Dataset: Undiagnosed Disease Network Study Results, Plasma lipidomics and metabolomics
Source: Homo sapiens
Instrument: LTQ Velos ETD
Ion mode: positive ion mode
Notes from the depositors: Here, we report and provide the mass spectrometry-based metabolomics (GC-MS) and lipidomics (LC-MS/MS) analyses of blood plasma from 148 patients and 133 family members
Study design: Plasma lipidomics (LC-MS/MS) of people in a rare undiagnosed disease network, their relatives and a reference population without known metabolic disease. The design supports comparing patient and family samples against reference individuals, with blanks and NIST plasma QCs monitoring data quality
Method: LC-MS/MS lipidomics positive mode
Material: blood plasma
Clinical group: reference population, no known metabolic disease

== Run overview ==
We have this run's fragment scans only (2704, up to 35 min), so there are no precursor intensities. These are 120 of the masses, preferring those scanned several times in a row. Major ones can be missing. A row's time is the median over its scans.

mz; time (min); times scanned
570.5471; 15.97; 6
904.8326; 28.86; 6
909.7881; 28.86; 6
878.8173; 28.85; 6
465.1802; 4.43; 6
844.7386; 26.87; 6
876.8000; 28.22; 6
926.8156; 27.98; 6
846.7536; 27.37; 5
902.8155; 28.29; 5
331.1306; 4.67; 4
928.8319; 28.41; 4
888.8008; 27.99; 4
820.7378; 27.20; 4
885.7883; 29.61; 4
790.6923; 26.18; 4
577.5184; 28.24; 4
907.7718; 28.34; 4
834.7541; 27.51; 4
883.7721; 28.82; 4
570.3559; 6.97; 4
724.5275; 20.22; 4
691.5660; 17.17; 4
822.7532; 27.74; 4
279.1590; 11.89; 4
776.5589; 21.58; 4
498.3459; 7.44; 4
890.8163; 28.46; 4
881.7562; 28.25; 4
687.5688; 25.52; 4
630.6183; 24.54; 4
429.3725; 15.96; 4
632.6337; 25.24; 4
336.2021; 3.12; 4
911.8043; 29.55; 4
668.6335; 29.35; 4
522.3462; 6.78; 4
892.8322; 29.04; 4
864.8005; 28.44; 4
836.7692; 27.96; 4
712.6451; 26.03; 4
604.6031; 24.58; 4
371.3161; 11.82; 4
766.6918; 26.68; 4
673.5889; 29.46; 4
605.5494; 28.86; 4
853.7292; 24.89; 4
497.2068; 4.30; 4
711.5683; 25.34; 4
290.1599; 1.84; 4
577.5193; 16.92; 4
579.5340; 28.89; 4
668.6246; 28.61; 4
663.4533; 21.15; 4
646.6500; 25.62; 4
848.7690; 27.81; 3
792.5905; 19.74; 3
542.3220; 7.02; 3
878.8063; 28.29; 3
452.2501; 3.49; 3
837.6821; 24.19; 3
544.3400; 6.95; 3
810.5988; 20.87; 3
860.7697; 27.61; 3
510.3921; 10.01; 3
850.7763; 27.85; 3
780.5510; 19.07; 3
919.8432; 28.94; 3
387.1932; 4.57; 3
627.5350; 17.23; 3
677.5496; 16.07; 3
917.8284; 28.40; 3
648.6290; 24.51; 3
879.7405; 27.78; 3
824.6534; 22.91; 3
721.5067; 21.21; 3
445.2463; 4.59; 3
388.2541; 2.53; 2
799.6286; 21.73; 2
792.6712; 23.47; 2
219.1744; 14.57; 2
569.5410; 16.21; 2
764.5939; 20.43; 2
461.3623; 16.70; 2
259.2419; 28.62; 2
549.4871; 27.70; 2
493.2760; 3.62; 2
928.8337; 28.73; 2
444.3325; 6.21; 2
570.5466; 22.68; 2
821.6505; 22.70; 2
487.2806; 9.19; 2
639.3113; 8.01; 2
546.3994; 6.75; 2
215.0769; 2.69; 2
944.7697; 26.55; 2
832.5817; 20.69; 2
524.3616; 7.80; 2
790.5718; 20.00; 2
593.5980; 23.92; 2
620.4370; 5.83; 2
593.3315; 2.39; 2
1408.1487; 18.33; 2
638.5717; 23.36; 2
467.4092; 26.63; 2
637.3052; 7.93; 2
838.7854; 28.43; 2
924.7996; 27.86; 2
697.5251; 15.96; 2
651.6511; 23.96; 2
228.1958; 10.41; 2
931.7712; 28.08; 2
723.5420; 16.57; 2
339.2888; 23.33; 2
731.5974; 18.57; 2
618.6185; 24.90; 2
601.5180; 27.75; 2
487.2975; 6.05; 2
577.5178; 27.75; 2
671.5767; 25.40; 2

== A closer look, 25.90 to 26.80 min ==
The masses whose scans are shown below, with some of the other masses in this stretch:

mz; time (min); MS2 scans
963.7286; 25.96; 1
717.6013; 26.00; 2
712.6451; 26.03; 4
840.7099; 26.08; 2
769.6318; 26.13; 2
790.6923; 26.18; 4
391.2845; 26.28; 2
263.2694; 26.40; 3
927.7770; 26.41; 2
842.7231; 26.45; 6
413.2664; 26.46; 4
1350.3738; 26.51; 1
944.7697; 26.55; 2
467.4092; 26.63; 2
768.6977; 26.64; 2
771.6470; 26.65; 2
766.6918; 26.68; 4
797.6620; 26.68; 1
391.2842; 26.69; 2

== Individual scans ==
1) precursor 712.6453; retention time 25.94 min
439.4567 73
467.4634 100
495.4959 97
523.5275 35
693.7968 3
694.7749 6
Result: The ion is C43H86NO6+. This scan alone may not settle the call.

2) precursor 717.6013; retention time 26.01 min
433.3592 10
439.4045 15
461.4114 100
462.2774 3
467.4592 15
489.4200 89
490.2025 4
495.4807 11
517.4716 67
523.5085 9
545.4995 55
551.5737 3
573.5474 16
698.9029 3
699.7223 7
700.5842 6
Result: The ion is C43H82NaO6+. This scan alone may not settle the call. Much of the strong signal is not assigned to this ion.

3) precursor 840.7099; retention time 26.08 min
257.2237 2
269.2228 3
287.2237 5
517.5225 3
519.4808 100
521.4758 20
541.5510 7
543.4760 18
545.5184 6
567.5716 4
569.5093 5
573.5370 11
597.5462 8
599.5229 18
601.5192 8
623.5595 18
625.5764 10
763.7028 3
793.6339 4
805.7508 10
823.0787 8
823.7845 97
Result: The ion is C53H94NO6+. Likely class: Glycerolipids. This scan alone may not settle the call.
Annotated peaks: 519.4808 C37H61N+• | 543.4760 C36H63O3+ | 597.5462 C37H73O5+ | 599.5229 C36H71O6+ | 601.5192 C39H69O4+ | 623.5595 C39H75O5+ | 625.5764 C39H77O5+

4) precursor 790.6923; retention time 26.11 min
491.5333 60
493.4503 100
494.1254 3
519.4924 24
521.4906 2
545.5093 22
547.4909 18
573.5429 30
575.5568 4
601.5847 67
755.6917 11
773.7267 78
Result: Ion formula probably C49H92NO6+.

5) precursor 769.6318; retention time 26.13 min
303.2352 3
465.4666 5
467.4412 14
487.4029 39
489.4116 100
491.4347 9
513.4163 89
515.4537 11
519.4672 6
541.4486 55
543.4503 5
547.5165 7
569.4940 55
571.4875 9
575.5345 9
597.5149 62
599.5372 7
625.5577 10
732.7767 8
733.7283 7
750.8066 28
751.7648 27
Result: The ion is C47H86NaO6+. This scan alone may not settle the call.

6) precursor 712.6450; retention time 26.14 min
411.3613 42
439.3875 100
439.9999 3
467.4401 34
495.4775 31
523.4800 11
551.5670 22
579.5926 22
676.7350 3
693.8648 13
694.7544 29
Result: Ion formula probably C43H86NO6+. This scan alone may not settle the call.

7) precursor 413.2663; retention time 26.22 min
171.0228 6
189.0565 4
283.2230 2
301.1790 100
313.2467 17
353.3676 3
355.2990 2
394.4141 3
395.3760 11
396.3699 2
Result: Ion formula probably C24H38NaO4+. Likely class: Benzene and substituted derivatives. This scan alone may not settle the call.
Annotated peaks: 301.1790 C19H25O3+
Possible structures for C24H38O4 [M+Na]+ (probability): Dioctyl Phthalate, CCCCCCCCOC(=O)c1ccccc1C(=O)OCCCCCCCC 0.05 | Diisooctyl phthalate, CC(C)CCCCCOC(=O)c1ccccc1C(=O)OCCCCCC(C)C 0.05 | other 0.90

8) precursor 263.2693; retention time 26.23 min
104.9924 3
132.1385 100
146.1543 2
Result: Ion formula probably C14H35N2O2+.
Annotated peaks: 132.1385 C7H18NO+

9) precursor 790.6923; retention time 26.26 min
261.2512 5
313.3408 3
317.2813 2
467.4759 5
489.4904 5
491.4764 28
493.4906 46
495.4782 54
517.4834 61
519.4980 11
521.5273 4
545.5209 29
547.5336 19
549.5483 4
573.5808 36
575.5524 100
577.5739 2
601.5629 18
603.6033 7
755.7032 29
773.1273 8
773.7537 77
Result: The ion is C49H92NO6+. This scan alone may not settle the call.

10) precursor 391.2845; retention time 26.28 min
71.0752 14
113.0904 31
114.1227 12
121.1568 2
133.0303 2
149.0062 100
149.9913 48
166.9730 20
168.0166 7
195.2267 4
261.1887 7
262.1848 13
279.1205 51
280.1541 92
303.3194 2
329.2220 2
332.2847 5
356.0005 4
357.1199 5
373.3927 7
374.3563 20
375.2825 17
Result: Ion formula probably C24H39O4+. This scan alone may not settle the call. Much of the strong signal is not assigned to this ion.

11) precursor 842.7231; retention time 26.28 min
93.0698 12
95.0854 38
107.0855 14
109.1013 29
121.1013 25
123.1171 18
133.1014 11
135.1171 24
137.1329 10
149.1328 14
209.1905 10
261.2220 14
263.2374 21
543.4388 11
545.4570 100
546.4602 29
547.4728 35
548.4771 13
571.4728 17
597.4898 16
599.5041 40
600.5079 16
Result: [M+NH4]+ of TG 50:5, C53H92O6 (rule-based lipid annotation).
Annotated peaks: 93.0698 C7H9+ | 95.0854 C7H11+ | 107.0855 C8H11+ | 109.1013 C8H13+ | 121.1013 C9H13+ | 123.1171 C9H15+ | 133.1014 C10H13+ | 135.1171 C10H15+ | 137.1329 C10H17+ | 149.1328 C11H17+ | 209.1905 C14H25O+ | 261.2220 C18H29O+ | 263.2374 C18H31O+ | 545.4570 C35H61O4+ | 547.4728 C35H63O4+ | 571.4728 C37H63O4+ | 597.4898 C39H65O4+ | 599.5041 C39H67O4+

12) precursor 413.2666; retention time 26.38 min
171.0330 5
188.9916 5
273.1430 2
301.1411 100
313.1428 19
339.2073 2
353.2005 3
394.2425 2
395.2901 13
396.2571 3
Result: C24H38NaO4+; most likely C24H38O4 as [M+Na]+. No structure assigned. Likely class: Benzene and substituted derivatives.
Annotated peaks: 301.1411 C16H22NaO4+
Possible structures for C24H38O4 [M+Na]+ (probability): Diisooctyl phthalate, CC(C)CCCCCOC(=O)c1ccccc1C(=O)OCCCCCC(C)C 0.08 | Dioctyl Phthalate, CCCCCCCCOC(=O)c1ccccc1C(=O)OCCCCCCCC 0.08 | other 0.84

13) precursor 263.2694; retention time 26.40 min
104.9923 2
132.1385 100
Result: Ion formula probably C14H35N2O2+.
Annotated peaks: 132.1385 C7H18NO+

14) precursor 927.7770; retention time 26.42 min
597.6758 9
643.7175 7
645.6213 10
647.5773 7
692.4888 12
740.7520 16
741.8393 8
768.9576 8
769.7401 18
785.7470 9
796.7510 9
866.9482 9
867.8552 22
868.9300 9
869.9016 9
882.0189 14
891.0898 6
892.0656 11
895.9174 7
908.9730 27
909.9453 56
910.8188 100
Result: Ion formula probably C57H103N2O7+. Another ion of the same compound would help confirm this.

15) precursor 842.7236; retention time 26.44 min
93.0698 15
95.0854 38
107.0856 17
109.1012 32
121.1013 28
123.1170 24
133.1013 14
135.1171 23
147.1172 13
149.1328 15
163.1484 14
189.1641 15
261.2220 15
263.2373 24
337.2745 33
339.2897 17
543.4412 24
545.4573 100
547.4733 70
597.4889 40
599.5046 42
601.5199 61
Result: triacylglycerol; TG 50:5; C53H92O6; [M+NH4]+. Sum composition; the individual chains are not resolved.
Annotated peaks: 93.0698 C7H9+ | 95.0854 C7H11+ | 107.0856 C8H11+ | 109.1012 C8H13+ | 121.1013 C9H13+ | 123.1170 C9H15+ | 133.1013 C10H13+ | 135.1171 C10H15+ | 147.1172 C11H15+ | 149.1328 C11H17+ | 163.1484 C12H19+ | 189.1641 C14H21+ | 261.2220 C18H29O+ | 263.2373 C18H31O+ | 337.2745 C21H37O3+ | 339.2897 C21H39O3+ | 543.4412 C35H59O4+ | 545.4573 C35H61O4+ | 547.4733 C35H63O4+ | 597.4889 C39H65O4+ | 599.5046 C39H67O4+ | 601.5199 C39H69O4+

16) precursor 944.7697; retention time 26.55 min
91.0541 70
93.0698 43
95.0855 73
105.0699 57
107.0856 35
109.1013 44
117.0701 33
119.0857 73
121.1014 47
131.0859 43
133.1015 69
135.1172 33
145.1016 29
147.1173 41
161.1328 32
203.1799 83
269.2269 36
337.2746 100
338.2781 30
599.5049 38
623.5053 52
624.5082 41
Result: Lipid: TG 58:10 (C61H98O6, [M+NH4]+). Sum composition; the individual chains are not resolved.
Annotated peaks: 91.0541 C7H7+ | 93.0698 C7H9+ | 95.0855 C7H11+ | 105.0699 C8H9+ | 107.0856 C8H11+ | 109.1013 C8H13+ | 117.0701 C9H9+ | 119.0857 C9H11+ | 121.1014 C9H13+ | 131.0859 C10H11+ | 133.1015 C10H13+ | 135.1172 C10H15+ | 145.1016 C11H13+ | 147.1173 C11H15+ | 161.1328 C12H17+ | 203.1799 C15H23+ | 269.2269 C20H29+ | 337.2746 C21H37O3+ | 599.5049 C39H67O4+ | 623.5053 C41H67O4+

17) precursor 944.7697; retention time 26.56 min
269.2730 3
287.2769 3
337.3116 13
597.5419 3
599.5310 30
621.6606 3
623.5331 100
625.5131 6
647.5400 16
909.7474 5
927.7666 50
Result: The ion is C61H102NO6+. This scan alone may not settle the call.

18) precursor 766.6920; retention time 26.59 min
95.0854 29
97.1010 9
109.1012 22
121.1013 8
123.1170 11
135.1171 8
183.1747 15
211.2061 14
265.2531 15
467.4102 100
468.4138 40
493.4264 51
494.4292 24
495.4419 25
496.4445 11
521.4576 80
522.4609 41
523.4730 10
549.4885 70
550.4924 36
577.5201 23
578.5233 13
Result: Lipid: TG 44:1 (C47H88O6, [M+NH4]+). Only the total of carbons and double bonds is known.
Annotated peaks: 95.0854 C7H11+ | 97.1010 C7H13+ | 109.1012 C8H13+ | 121.1013 C9H13+ | 123.1170 C9H15+ | 135.1171 C10H15+ | 183.1747 C12H23O+ | 211.2061 C14H27O+ | 265.2531 C18H33O+ | 467.4102 C29H55O4+ | 493.4264 C31H57O4+ | 495.4419 C31H59O4+ | 521.4576 C33H61O4+ | 523.4730 C33H63O4+ | 549.4885 C35H65O4+ | 577.5201 C37H69O4+

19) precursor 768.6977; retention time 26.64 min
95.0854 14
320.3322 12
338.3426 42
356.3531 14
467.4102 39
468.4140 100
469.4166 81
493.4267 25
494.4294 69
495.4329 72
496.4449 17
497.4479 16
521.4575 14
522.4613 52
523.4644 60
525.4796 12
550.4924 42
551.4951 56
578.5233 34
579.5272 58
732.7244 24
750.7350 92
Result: Ion formula probably C47H92NO6+. What was isolated is the M+2 isotope of that ion.

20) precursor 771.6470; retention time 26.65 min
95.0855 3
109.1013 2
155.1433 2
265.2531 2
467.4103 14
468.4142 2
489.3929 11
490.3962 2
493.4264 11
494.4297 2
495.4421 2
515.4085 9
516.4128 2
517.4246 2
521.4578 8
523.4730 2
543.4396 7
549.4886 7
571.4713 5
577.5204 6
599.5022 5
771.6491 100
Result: Elutes with scan 18, and together they fit one molecule, C47H88O6, as [M+NH4]+ there and [M+Na]+ here. The ion is then C47H88NaO6+.
Annotated peaks: 95.0855 C7H11+ | 109.1013 C8H13+ | 155.1433 C10H19O+ | 265.2531 C18H33O+ | 467.4103 C29H55O4+ | 493.4264 C31H57O4+ | 495.4421 C31H59O4+ | 515.4085 C31H56NaO4+ | 521.4578 C33H61O4+ | 523.4730 C33H63O4+ | 543.4396 C33H60NaO4+ | 549.4886 C35H65O4+ | 571.4713 C35H64NaO4+ | 577.5204 C37H69O4+ | 599.5022 C37H68NaO4+ | 771.6491 precursor

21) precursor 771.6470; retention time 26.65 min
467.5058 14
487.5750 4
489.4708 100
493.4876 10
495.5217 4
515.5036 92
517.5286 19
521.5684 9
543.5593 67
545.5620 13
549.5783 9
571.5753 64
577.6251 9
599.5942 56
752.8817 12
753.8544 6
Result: Comes out with scan 18, and together they fit one molecule, C47H88O6, as [M+NH4]+ there and [M+Na]+ here. So this ion is probably C47H88NaO6+.

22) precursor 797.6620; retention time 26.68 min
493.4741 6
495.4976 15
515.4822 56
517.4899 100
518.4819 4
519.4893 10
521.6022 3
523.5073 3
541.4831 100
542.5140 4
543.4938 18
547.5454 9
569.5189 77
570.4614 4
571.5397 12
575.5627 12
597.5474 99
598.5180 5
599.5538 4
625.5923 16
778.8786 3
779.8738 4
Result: C49H90NaO6+; most likely C49H90O6 as [M+Na]+. No structure assigned. Likely class: Glycerolipids. This scan alone may not settle the call.
Annotated peaks: 541.4831 C33H65O5+ | 547.5454 C37H71O2+ | 597.5474 C37H73O5+

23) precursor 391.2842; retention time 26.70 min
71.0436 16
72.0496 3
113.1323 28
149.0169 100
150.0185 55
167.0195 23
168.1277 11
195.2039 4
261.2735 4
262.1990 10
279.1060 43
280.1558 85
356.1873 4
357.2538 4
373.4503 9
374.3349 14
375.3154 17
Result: Ion formula probably C24H39O4+. Much of the strong signal is not assigned to this ion.

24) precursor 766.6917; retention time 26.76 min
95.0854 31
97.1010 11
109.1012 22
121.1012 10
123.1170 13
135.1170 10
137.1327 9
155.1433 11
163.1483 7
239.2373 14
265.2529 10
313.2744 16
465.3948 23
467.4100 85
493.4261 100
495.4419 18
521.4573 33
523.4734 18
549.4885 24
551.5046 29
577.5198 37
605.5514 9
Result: triacylglycerol; TG 44:1; C47H88O6; [M+NH4]+.
Annotated peaks: 95.0854 C7H11+ | 97.1010 C7H13+ | 109.1012 C8H13+ | 121.1012 C9H13+ | 123.1170 C9H15+ | 135.1170 C10H15+ | 137.1327 C10H17+ | 155.1433 C10H19O+ | 163.1483 C12H19+ | 239.2373 C16H31O+ | 265.2529 C18H33O+ | 313.2744 C19H37O3+ | 465.3948 C29H53O4+ | 467.4100 C29H55O4+ | 493.4261 C31H57O4+ | 495.4419 C31H59O4+ | 521.4573 C33H61O4+ | 523.4734 C33H63O4+ | 549.4885 C35H65O4+ | 551.5046 C35H67O4+ | 577.5198 C37H69O4+ | 605.5514 C39H73O4+

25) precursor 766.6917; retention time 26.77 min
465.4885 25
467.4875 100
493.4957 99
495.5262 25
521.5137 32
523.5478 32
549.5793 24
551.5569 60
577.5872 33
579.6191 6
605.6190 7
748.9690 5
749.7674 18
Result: The ion is C47H92NO6+. This scan alone may not settle the call.

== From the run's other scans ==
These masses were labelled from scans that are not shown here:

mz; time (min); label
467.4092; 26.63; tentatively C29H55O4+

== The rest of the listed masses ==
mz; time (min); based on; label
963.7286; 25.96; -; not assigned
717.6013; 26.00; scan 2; probably C43H82NaO6+ (the spectrum may be mixed)
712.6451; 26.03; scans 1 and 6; probably C43H86NO6+
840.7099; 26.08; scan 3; probably C53H94NO6+
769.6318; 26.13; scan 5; probably C47H86NaO6+
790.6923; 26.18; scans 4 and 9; tentatively C49H92NO6+
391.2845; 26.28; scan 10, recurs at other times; tentatively C24H39O4+ (the spectrum may be mixed) (perhaps background, or a peak's tail)
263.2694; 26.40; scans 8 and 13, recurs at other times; tentatively C14H35N2O2+ (perhaps background, or a peak's tail)
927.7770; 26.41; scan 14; tentatively C57H103N2O7+
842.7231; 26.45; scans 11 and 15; TG 50:5, C53H92O6 [M+NH4]+
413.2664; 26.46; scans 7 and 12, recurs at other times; probably C24H38O4 [M+Na]+ (perhaps background, or a peak's tail)
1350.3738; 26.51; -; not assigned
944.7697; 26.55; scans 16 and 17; TG 58:10, C61H98O6 [M+NH4]+
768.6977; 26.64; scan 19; perhaps an isotope peak of C47H92NO6+
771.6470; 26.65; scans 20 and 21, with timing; probably [M+Na]+ of the molecule that gives 766.6918 (TG 44:1)
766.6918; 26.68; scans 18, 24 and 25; TG 44:1, C47H88O6 [M+NH4]+
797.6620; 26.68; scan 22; probably C49H90O6 [M+Na]+
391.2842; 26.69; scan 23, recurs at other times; tentatively C24H39O4+ (the spectrum may be mixed) (perhaps background, or a peak's tail)

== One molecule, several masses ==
- At 26.68 min, 2 masses probably come from one molecule, TG 44:1 (C47H88O6): 766.6918 [M+NH4]+ and 771.6470 [M+Na]+.